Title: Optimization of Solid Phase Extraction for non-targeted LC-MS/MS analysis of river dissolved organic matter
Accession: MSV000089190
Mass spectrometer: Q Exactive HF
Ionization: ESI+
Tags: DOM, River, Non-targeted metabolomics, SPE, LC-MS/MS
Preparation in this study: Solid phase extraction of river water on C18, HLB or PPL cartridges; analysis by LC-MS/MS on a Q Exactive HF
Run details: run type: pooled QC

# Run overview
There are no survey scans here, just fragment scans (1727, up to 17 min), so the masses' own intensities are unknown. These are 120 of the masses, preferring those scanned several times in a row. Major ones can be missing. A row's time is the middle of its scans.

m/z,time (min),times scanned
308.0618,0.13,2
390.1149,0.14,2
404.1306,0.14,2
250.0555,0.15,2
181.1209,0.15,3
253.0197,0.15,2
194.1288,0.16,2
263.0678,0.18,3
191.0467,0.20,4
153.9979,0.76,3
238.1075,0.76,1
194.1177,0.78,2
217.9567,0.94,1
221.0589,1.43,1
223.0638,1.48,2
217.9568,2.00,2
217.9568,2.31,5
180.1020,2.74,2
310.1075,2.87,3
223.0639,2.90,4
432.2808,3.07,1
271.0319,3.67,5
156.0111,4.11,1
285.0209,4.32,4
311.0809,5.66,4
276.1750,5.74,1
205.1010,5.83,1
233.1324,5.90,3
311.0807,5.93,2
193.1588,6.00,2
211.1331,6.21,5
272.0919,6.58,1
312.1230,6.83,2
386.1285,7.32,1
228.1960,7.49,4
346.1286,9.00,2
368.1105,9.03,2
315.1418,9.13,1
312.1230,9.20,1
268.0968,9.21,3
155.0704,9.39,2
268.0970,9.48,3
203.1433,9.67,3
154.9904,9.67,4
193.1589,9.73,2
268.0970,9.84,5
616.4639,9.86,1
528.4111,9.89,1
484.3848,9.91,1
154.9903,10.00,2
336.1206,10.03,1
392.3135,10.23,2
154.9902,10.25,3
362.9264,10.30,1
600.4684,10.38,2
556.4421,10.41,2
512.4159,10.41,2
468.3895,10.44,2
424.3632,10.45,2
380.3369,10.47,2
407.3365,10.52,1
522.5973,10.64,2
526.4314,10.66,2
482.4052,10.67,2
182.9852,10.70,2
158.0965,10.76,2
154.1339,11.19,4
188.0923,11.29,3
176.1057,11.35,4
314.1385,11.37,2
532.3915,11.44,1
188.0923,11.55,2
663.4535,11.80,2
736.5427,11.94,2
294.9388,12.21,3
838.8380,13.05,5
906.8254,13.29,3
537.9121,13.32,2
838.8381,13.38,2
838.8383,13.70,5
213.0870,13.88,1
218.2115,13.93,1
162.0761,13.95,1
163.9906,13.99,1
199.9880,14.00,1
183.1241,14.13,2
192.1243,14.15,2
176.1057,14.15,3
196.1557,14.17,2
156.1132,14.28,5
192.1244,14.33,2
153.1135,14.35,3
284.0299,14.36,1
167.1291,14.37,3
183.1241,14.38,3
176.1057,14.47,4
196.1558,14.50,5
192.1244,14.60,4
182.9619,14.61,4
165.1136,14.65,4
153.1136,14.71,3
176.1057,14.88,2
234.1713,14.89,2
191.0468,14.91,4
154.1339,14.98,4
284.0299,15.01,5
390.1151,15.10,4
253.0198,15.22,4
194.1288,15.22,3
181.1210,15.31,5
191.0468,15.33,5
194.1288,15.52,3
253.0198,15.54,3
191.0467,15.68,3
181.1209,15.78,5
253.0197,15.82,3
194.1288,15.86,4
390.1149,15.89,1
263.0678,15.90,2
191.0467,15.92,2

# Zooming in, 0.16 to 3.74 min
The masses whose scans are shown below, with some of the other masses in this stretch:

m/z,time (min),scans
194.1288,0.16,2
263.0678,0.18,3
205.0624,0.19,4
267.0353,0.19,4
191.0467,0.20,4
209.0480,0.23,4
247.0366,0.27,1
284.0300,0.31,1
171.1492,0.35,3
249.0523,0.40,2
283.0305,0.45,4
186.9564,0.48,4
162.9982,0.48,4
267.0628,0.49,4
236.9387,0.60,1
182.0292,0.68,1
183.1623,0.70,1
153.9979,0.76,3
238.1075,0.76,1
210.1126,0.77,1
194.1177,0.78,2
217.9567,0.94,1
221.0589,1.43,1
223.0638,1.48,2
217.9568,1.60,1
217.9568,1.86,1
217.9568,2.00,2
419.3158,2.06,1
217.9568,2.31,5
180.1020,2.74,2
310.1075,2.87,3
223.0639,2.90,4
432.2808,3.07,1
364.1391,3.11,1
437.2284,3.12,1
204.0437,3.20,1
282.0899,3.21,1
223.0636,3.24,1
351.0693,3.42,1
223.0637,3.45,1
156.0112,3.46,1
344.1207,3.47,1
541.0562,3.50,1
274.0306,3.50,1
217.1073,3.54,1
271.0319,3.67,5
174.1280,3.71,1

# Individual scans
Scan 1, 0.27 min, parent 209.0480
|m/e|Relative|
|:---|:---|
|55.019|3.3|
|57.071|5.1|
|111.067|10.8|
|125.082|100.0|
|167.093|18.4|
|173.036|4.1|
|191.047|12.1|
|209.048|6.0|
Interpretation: Reads as inorganic or metal-containing ion. A better scan would help confirm this. Estimated probability 0.78.

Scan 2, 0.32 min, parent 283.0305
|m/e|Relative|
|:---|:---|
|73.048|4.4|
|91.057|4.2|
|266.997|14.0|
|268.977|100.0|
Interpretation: Reads as inorganic or metal-containing ion. Estimated probability 0.80.

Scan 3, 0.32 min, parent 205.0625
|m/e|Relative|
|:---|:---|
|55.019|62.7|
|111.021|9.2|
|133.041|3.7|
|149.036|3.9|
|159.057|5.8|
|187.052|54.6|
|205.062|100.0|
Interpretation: Precursor loses H2O to 187.052. Low-mass fragments fit 55.019 C3H3O+. Formula candidates: C8H14O4P+ 0.40; C13H10NaO+ 0.14; C9H14ClO3+ 0.10. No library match.

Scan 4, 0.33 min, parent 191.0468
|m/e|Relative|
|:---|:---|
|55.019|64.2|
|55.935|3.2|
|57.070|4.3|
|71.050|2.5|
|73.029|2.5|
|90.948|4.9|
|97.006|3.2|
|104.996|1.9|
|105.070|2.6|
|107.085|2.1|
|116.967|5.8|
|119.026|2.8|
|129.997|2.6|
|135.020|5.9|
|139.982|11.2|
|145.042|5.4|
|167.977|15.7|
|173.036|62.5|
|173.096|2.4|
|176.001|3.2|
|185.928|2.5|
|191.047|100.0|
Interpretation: Best ion formula, uncertain: C7H12O4P+. Estimated probability 0.62.
Peak formulas, by exact mass: 55.019 = C3H3O+; 57.070 = C4H9+; 97.006 = CH6O3P+ loss of C6H6O; 135.020 = C4H8O3P+ loss of C3H4O; 173.036 = C7H10O3P+ loss of H2O; 191.047 = C7H12O4P+ precursor

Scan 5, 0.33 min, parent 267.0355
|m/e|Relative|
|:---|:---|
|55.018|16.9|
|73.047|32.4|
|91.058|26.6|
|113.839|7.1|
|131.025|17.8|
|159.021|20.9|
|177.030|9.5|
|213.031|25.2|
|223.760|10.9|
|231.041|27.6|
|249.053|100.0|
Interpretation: Reads as siloxane background ion. A better scan would help confirm this. Estimated probability 0.93.

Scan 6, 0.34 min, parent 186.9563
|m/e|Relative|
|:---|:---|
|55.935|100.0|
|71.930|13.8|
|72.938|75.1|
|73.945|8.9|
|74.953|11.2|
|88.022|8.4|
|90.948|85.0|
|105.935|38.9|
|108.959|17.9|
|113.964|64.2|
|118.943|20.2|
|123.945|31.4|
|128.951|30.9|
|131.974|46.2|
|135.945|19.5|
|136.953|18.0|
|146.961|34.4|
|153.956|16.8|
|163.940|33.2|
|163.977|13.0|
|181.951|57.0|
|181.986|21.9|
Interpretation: Reads as inorganic or metal-containing ion. Estimated probability 0.80.

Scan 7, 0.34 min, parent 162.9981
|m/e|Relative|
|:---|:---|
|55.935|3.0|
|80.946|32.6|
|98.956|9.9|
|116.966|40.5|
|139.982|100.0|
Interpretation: Reads as inorganic or metal-containing ion. Estimated probability 0.80.

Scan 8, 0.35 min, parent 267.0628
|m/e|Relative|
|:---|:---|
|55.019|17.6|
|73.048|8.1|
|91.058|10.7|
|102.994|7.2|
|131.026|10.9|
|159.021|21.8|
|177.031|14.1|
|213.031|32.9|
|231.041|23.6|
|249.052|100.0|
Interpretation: [M+H]+ of C9H15O7P; best candidate, uncertain: 3-[bis(2-carboxyethyl)phosphoryl]propanoic acid, O=C(O)CCP(=O)(CCC(=O)O)CCC(=O)O. Estimated probability 0.55. Likely class: Carboxylic acids and derivatives.
Peak formulas, by exact mass: 55.019 = C3H3O+; 159.021 = C6H8O3P+; 177.031 = C6H10O4P+ loss of C3H6O3; 213.031 = C9H10O4P+ loss of 3 H2O; 249.052 = C9H14O6P+ loss of H2O
Ranked candidates for C9H15O7P [M+H]+: 0.55 3-[bis(2-carboxyethyl)phosphoryl]propanoic acid, O=C(O)CCP(=O)(CCC(=O)O)CCC(=O)O; 0.45 other

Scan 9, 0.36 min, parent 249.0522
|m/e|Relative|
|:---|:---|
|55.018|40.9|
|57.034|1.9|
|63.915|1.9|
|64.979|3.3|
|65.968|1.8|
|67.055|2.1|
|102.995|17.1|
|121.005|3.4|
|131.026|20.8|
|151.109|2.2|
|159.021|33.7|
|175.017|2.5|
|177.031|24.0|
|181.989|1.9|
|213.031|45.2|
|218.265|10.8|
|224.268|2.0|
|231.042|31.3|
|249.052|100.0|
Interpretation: Best ion formula, uncertain: C9H14O6P+. Estimated probability 0.79.
Peak formulas, by exact mass: 55.018 = C3H3O+; 57.034 = C3H5O+; 67.055 = C5H7+; 121.005 = C3H6O3P+; 159.021 = C6H8O3P+ loss of C3H6O3; 175.017 = C6H8O4P+ loss of C3H6O2; 177.031 = C6H10O4P+ loss of C3H4O2; 213.031 = C9H10O4P+ loss of 2 H2O; 231.042 = C9H12O5P+ loss of H2O; 249.052 = C9H14O6P+ precursor

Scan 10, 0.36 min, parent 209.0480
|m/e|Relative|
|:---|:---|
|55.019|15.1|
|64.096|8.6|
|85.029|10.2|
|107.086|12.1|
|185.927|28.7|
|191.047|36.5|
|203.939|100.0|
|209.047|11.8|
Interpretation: Reads as inorganic or metal-containing ion. A better scan would help confirm this. Estimated probability 0.78.

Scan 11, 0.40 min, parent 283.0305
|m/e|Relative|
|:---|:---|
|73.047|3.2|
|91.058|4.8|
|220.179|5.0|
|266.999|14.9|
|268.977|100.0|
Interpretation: Reads as inorganic or metal-containing ion. Estimated probability 0.80.

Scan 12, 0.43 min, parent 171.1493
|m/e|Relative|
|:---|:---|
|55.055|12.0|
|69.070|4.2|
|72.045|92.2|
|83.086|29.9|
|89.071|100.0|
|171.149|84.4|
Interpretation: Likely formula C9H18N2O ([M+H]+, ion C9H19N2O+). Estimated probability 0.90.
Peak formulas, by exact mass: 55.055 = C4H7+; 69.070 = C5H9+; 72.045 = C3H6NO+ loss of C6H13N; 83.086 = C6H11+ loss of C3H8N2O; 89.071 = C3H9N2O+ loss of C6H10; 171.149 = C9H19N2O+ precursor
Ranked candidates for C9H18N2O [M+H]+: 0.24 3-Cyclohexyl-1,1-dimethylurea, CN(C)C(=O)NC1CCCCC1; 0.76 other

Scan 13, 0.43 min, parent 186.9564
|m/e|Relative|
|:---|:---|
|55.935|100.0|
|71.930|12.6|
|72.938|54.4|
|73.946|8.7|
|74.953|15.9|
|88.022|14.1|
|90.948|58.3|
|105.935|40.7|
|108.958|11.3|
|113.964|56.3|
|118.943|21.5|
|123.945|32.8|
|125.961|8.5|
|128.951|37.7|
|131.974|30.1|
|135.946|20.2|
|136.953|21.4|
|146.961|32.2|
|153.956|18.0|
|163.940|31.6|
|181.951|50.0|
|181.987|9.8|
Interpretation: Reads as inorganic or metal-containing ion. Estimated probability 0.80.

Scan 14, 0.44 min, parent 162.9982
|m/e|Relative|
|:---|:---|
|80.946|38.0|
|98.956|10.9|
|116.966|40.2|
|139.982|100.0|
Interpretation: Reads as inorganic or metal-containing ion. Estimated probability 0.80.

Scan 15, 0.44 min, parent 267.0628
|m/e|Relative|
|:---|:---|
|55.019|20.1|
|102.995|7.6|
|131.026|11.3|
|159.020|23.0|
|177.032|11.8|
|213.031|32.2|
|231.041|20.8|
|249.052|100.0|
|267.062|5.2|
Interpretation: [M+H]+ of C9H15O7P; best candidate, uncertain: 3-[bis(2-carboxyethyl)phosphoryl]propanoic acid, O=C(O)CCP(=O)(CCC(=O)O)CCC(=O)O. Estimated probability 0.55. Likely class: Carboxylic acids and derivatives.
Peak formulas, by exact mass: 55.019 = C3H3O+; 159.020 = C6H8O3P+; 177.032 = C6H10O4P+ loss of C3H6O3; 213.031 = C9H10O4P+ loss of 3 H2O; 231.041 = C9H12O5P+ loss of 2 H2O; 249.052 = C9H14O6P+ loss of H2O; 267.062 = C9H16O7P+ precursor
Ranked candidates for C9H15O7P [M+H]+: 0.55 3-[bis(2-carboxyethyl)phosphoryl]propanoic acid, O=C(O)CCP(=O)(CCC(=O)O)CCC(=O)O; 0.45 other

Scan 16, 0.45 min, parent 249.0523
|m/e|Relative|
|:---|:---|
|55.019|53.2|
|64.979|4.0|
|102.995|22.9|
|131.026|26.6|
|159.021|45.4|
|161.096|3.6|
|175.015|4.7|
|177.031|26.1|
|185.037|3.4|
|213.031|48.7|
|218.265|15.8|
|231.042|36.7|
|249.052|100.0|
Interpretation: Best ion formula, uncertain: C9H14O6P+. Estimated probability 0.79.
Peak formulas, by exact mass: 55.019 = C3H3O+; 159.021 = C6H8O3P+ loss of C3H6O3; 175.015 = C6H8O4P+ loss of C3H6O2; 177.031 = C6H10O4P+ loss of C3H4O2; 185.037 = C8H10O3P+ loss of CH2O2 + H2O; 213.031 = C9H10O4P+ loss of 2 H2O; 231.042 = C9H12O5P+ loss of H2O; 249.052 = C9H14O6P+ precursor

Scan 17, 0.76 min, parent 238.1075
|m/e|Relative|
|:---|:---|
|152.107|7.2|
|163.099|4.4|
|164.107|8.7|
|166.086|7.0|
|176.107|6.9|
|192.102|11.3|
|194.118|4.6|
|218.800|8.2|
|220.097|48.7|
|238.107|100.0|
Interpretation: Likely formula C12H15NO4 ([M+H]+, ion C12H16NO4+). Estimated probability 0.73.
Peak formulas, by exact mass: 152.107 = C9H14NO+ loss of C3H2O3; 164.107 = C10H14NO+ loss of C2H2O3; 166.086 = C9H12NO2+ loss of C3H4O2; 176.107 = C11H14NO+ loss of CH2O3; 192.102 = C11H14NO2+ loss of CH2O2; 194.118 = C11H16NO2+ loss of CO2; 220.097 = C12H14NO3+ loss of H2O; 238.107 = C12H16NO4+ precursor

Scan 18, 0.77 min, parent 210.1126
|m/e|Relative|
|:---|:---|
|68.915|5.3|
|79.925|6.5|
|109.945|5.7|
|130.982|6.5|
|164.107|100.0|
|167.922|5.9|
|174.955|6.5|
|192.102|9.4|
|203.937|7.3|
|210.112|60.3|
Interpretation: The ion is C11H16NO3+. Estimated probability 0.99.
Peak formulas, by exact mass: 164.107 = C10H14NO+ loss of CH2O2; 192.102 = C11H14NO2+ loss of H2O; 210.112 = C11H16NO3+ precursor

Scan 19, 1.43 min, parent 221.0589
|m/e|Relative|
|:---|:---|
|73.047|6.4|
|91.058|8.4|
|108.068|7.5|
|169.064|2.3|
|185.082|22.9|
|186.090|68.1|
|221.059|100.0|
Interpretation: Likely formula C10H9ClN4 ([M+H]+, ion C10H10ClN4+). Estimated probability 0.97.
Peak formulas, by exact mass: 108.068 = C6H8N2+•; 185.082 = C10H9N4+ loss of HCl; 186.090 = C10H10N4+•; 221.059 = C10H10ClN4+ precursor
Ranked candidates for C10H9ClN4 [M+H]+: 0.15 4-N-(6-chloropyridazin-3-yl)benzene-1,4-diamine, Nc1ccc(Nc2ccc(Cl)nn2)cc1; 0.04 4-N-(5-chloropyrimidin-2-yl)benzene-1,4-diamine, Nc1ccc(Nc2ncc(Cl)cn2)cc1; 0.03 Nc1ccc(Nc2nccc(Cl)n2)cc1 (in silico); 0.78 other

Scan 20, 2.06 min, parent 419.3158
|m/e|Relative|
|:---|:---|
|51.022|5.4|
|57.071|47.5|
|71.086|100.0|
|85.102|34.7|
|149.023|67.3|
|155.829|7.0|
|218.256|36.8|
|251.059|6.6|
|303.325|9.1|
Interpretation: Formula candidates: C26H43O4+ 0.81. If right, neutral C26H42O4, [M+H]+. Assuming C26H43O4+: fragment formulas: 149.023 C8H5O3+, 85.102 C6H13+, 71.086 C5H11+, 57.071 C4H9+. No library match.

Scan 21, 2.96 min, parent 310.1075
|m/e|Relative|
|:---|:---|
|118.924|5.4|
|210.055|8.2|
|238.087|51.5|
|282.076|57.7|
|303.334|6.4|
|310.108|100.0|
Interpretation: The ion is C18H16NO4+. Estimated probability 0.98.
Peak formulas, by exact mass: 210.055 = C13H8NO2+; 238.087 = C15H12NO2+ loss of C3H4O2; 282.076 = C16H12NO4+ loss of C2H4; 310.108 = C18H16NO4+ precursor
Ranked candidates for C18H15NO4 [M+H]+: 0.08 ethyl 4-(1,3-dioxo-4H-isoquinolin-2-yl)benzoate, CCOC(=O)c1ccc(N2C(=O)Cc3ccccc3C2=O)cc1; 0.03 ethyl 2-(4-hydroxyphenyl)-4-oxoquinoline-1-carboxylate, CCOC(=O)n1c(-c2ccc(O)cc2)cc(=O)c2ccccc21; 0.03 ethyl N-(2-oxo-3-phenylchromen-7-yl)carbamate, CCOC(=O)Nc1ccc2cc(-c3ccccc3)c(=O)oc2c1; 0.86 other

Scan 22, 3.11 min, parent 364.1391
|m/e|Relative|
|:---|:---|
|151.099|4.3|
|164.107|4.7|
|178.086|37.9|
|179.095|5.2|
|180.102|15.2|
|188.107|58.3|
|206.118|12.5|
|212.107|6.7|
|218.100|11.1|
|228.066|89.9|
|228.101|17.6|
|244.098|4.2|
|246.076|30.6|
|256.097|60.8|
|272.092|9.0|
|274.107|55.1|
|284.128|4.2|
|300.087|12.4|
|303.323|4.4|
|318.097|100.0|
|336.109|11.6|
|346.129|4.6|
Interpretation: The ion is C18H22NO7+. Estimated probability 0.99.
Peak formulas, by exact mass: 164.107 = C10H14NO+; 178.086 = C10H12NO2+; 180.102 = C10H14NO2+; 188.107 = C12H14NO+; 206.118 = C12H16NO2+; 212.107 = C14H14NO+; 228.066 = C13H10NO3+; 228.101 = C14H14NO2+; 244.098 = C14H14NO3+; 246.076 = C13H12NO4+; 256.097 = C15H14NO3+; 272.092 = C15H14NO4+ loss of C3H8O3; 274.107 = C15H16NO4+ loss of C3H6O3; 284.128 = C17H18NO3+ loss of CH4O4; 300.087 = C16H14NO5+; 318.097 = C16H16NO6+ loss of C2H6O; 336.109 = C16H18NO7+ loss of C2H4; 346.129 = C18H20NO6+ loss of H2O

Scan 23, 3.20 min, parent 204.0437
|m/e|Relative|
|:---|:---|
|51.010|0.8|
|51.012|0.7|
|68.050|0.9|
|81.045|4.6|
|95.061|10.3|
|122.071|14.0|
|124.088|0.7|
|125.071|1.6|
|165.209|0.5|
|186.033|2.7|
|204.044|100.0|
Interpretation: The ion is C6H10N3O3S+. Estimated probability 0.99.
Peak formulas, by exact mass: 68.050 = C4H6N+; 81.045 = C4H5N2+; 95.061 = C5H7N2+; 122.071 = C6H8N3+ loss of H2O3S; 124.088 = C6H10N3+ loss of SO3; 125.071 = C6H9N2O+ loss of HNO2S; 186.033 = C6H8N3O2S+ loss of H2O; 204.044 = C6H10N3O3S+ precursor

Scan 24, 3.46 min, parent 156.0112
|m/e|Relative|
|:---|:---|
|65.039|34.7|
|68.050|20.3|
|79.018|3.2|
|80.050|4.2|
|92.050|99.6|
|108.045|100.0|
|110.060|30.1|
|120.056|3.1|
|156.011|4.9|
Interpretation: The ion is C6H6NO2S+. Estimated probability 1.00. Likely class: Benzene and substituted derivatives.
Peak formulas, by exact mass: 65.039 = C5H5+ loss of CHNO2S; 68.050 = C4H6N+ loss of C2O2S; 80.050 = C5H6N+ loss of CO2S; 92.050 = C6H6N+ loss of O2S; 108.045 = C6H6NO+ loss of OS; 156.011 = C6H6NO2S+ precursor

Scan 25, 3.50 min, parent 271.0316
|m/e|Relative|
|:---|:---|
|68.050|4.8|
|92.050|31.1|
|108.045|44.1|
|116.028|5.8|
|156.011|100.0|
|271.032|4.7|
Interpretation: C9H10N4O2S2, seen as [M+H]+. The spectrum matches sulfamethizole, c1cc(N)ccc1S(=O)(=O)Nc1nnc(C)s1 (MSI level 2).
Peak formulas, by exact mass: 68.050 = C4H6N+; 92.050 = C6H6N+ (*c1ccc(N)cc1); 108.045 = C6H6NO+; 116.028 = C3H6N3S+; 156.011 = C6H6NO2S+ (*S(=O)(=O)c1ccc(N)cc1); 271.032 = C9H11N4O2S2+ precursor

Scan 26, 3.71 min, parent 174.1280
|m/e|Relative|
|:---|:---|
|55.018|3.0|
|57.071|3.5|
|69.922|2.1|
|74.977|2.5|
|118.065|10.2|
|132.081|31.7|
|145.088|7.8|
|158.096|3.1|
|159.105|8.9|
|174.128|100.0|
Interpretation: [M+H]+ of C12H15N, probably 2,2,4-Trimethyl-1,2-dihydroquinoline, CC1=CC(C)(C)Nc2ccccc21. A better scan would help confirm this. Estimated probability 0.71.
Peak formulas, by exact mass: 57.071 = C4H9+; 118.065 = C8H8N+ loss of C4H8; 132.081 = C9H10N+ loss of C3H6; 145.088 = C10H11N+•; 158.096 = C11H12N+ loss of CH4; 159.105 = C11H13N+•; 174.128 = C12H16N+ precursor
Ranked candidates for C12H15N [M+H]+: 0.71 2,2,4-Trimethyl-1,2-dihydroquinoline, CC1=CC(C)(C)Nc2ccccc21; 0.29 other

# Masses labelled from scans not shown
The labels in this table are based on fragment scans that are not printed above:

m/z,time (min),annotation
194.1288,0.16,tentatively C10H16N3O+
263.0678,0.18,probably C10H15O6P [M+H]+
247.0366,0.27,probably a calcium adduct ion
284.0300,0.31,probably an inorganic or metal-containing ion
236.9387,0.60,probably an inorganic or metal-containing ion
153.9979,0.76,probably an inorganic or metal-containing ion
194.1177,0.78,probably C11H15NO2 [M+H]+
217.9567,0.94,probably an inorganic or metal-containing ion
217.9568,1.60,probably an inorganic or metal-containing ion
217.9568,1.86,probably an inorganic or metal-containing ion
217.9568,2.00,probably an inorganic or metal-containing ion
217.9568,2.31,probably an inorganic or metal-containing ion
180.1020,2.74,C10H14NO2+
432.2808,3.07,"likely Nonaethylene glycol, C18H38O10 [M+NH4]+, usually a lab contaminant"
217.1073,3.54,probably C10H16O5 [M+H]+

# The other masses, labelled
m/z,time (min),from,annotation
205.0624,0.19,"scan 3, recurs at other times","unknown (perhaps background, or a peak's tail)"
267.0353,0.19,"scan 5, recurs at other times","probably a siloxane background ion (perhaps background, or a peak's tail)"
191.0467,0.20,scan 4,tentatively C7H12O4P+
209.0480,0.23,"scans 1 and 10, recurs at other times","probably an inorganic or metal-containing ion (perhaps background, or a peak's tail)"
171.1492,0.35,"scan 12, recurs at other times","probably C9H18N2O [M+H]+ (perhaps background, or a peak's tail)"
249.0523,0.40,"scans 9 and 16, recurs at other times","tentatively C9H14O6P+ (perhaps background, or a peak's tail)"
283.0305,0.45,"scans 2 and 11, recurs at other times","probably an inorganic or metal-containing ion (perhaps background, or a peak's tail)"
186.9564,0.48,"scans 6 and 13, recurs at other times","probably an inorganic or metal-containing ion (perhaps background, or a peak's tail)"
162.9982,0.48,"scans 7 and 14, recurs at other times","probably an inorganic or metal-containing ion (perhaps background, or a peak's tail)"
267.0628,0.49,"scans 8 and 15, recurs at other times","tentatively 3-[bis(2-carboxyethyl)phosphoryl]propanoic acid, C9H15O7P [M+H]+ (perhaps background, or a peak's tail)"
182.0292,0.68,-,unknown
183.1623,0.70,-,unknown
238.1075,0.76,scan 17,probably C12H15NO4 [M+H]+
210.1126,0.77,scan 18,C11H16NO3+
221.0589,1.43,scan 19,probably C10H9ClN4 [M+H]+
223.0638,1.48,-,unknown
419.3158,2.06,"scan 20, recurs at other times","unknown (perhaps background, or a peak's tail)"
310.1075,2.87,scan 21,C18H16NO4+
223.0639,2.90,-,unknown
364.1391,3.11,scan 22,C18H22NO7+
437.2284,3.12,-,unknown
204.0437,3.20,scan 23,C6H10N3O3S+
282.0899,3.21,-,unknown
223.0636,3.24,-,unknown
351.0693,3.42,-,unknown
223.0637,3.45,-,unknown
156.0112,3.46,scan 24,C6H6NO2S+
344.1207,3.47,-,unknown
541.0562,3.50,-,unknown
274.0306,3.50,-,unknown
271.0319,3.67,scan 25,"putatively sulfamethizole, C9H10N4O2S2 [M+H]+, often an added standard"
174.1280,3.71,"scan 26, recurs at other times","likely 2,2,4-Trimethyl-1,2-dihydroquinoline, C12H15N [M+H]+, usually a lab contaminant (perhaps background, or a peak's tail)"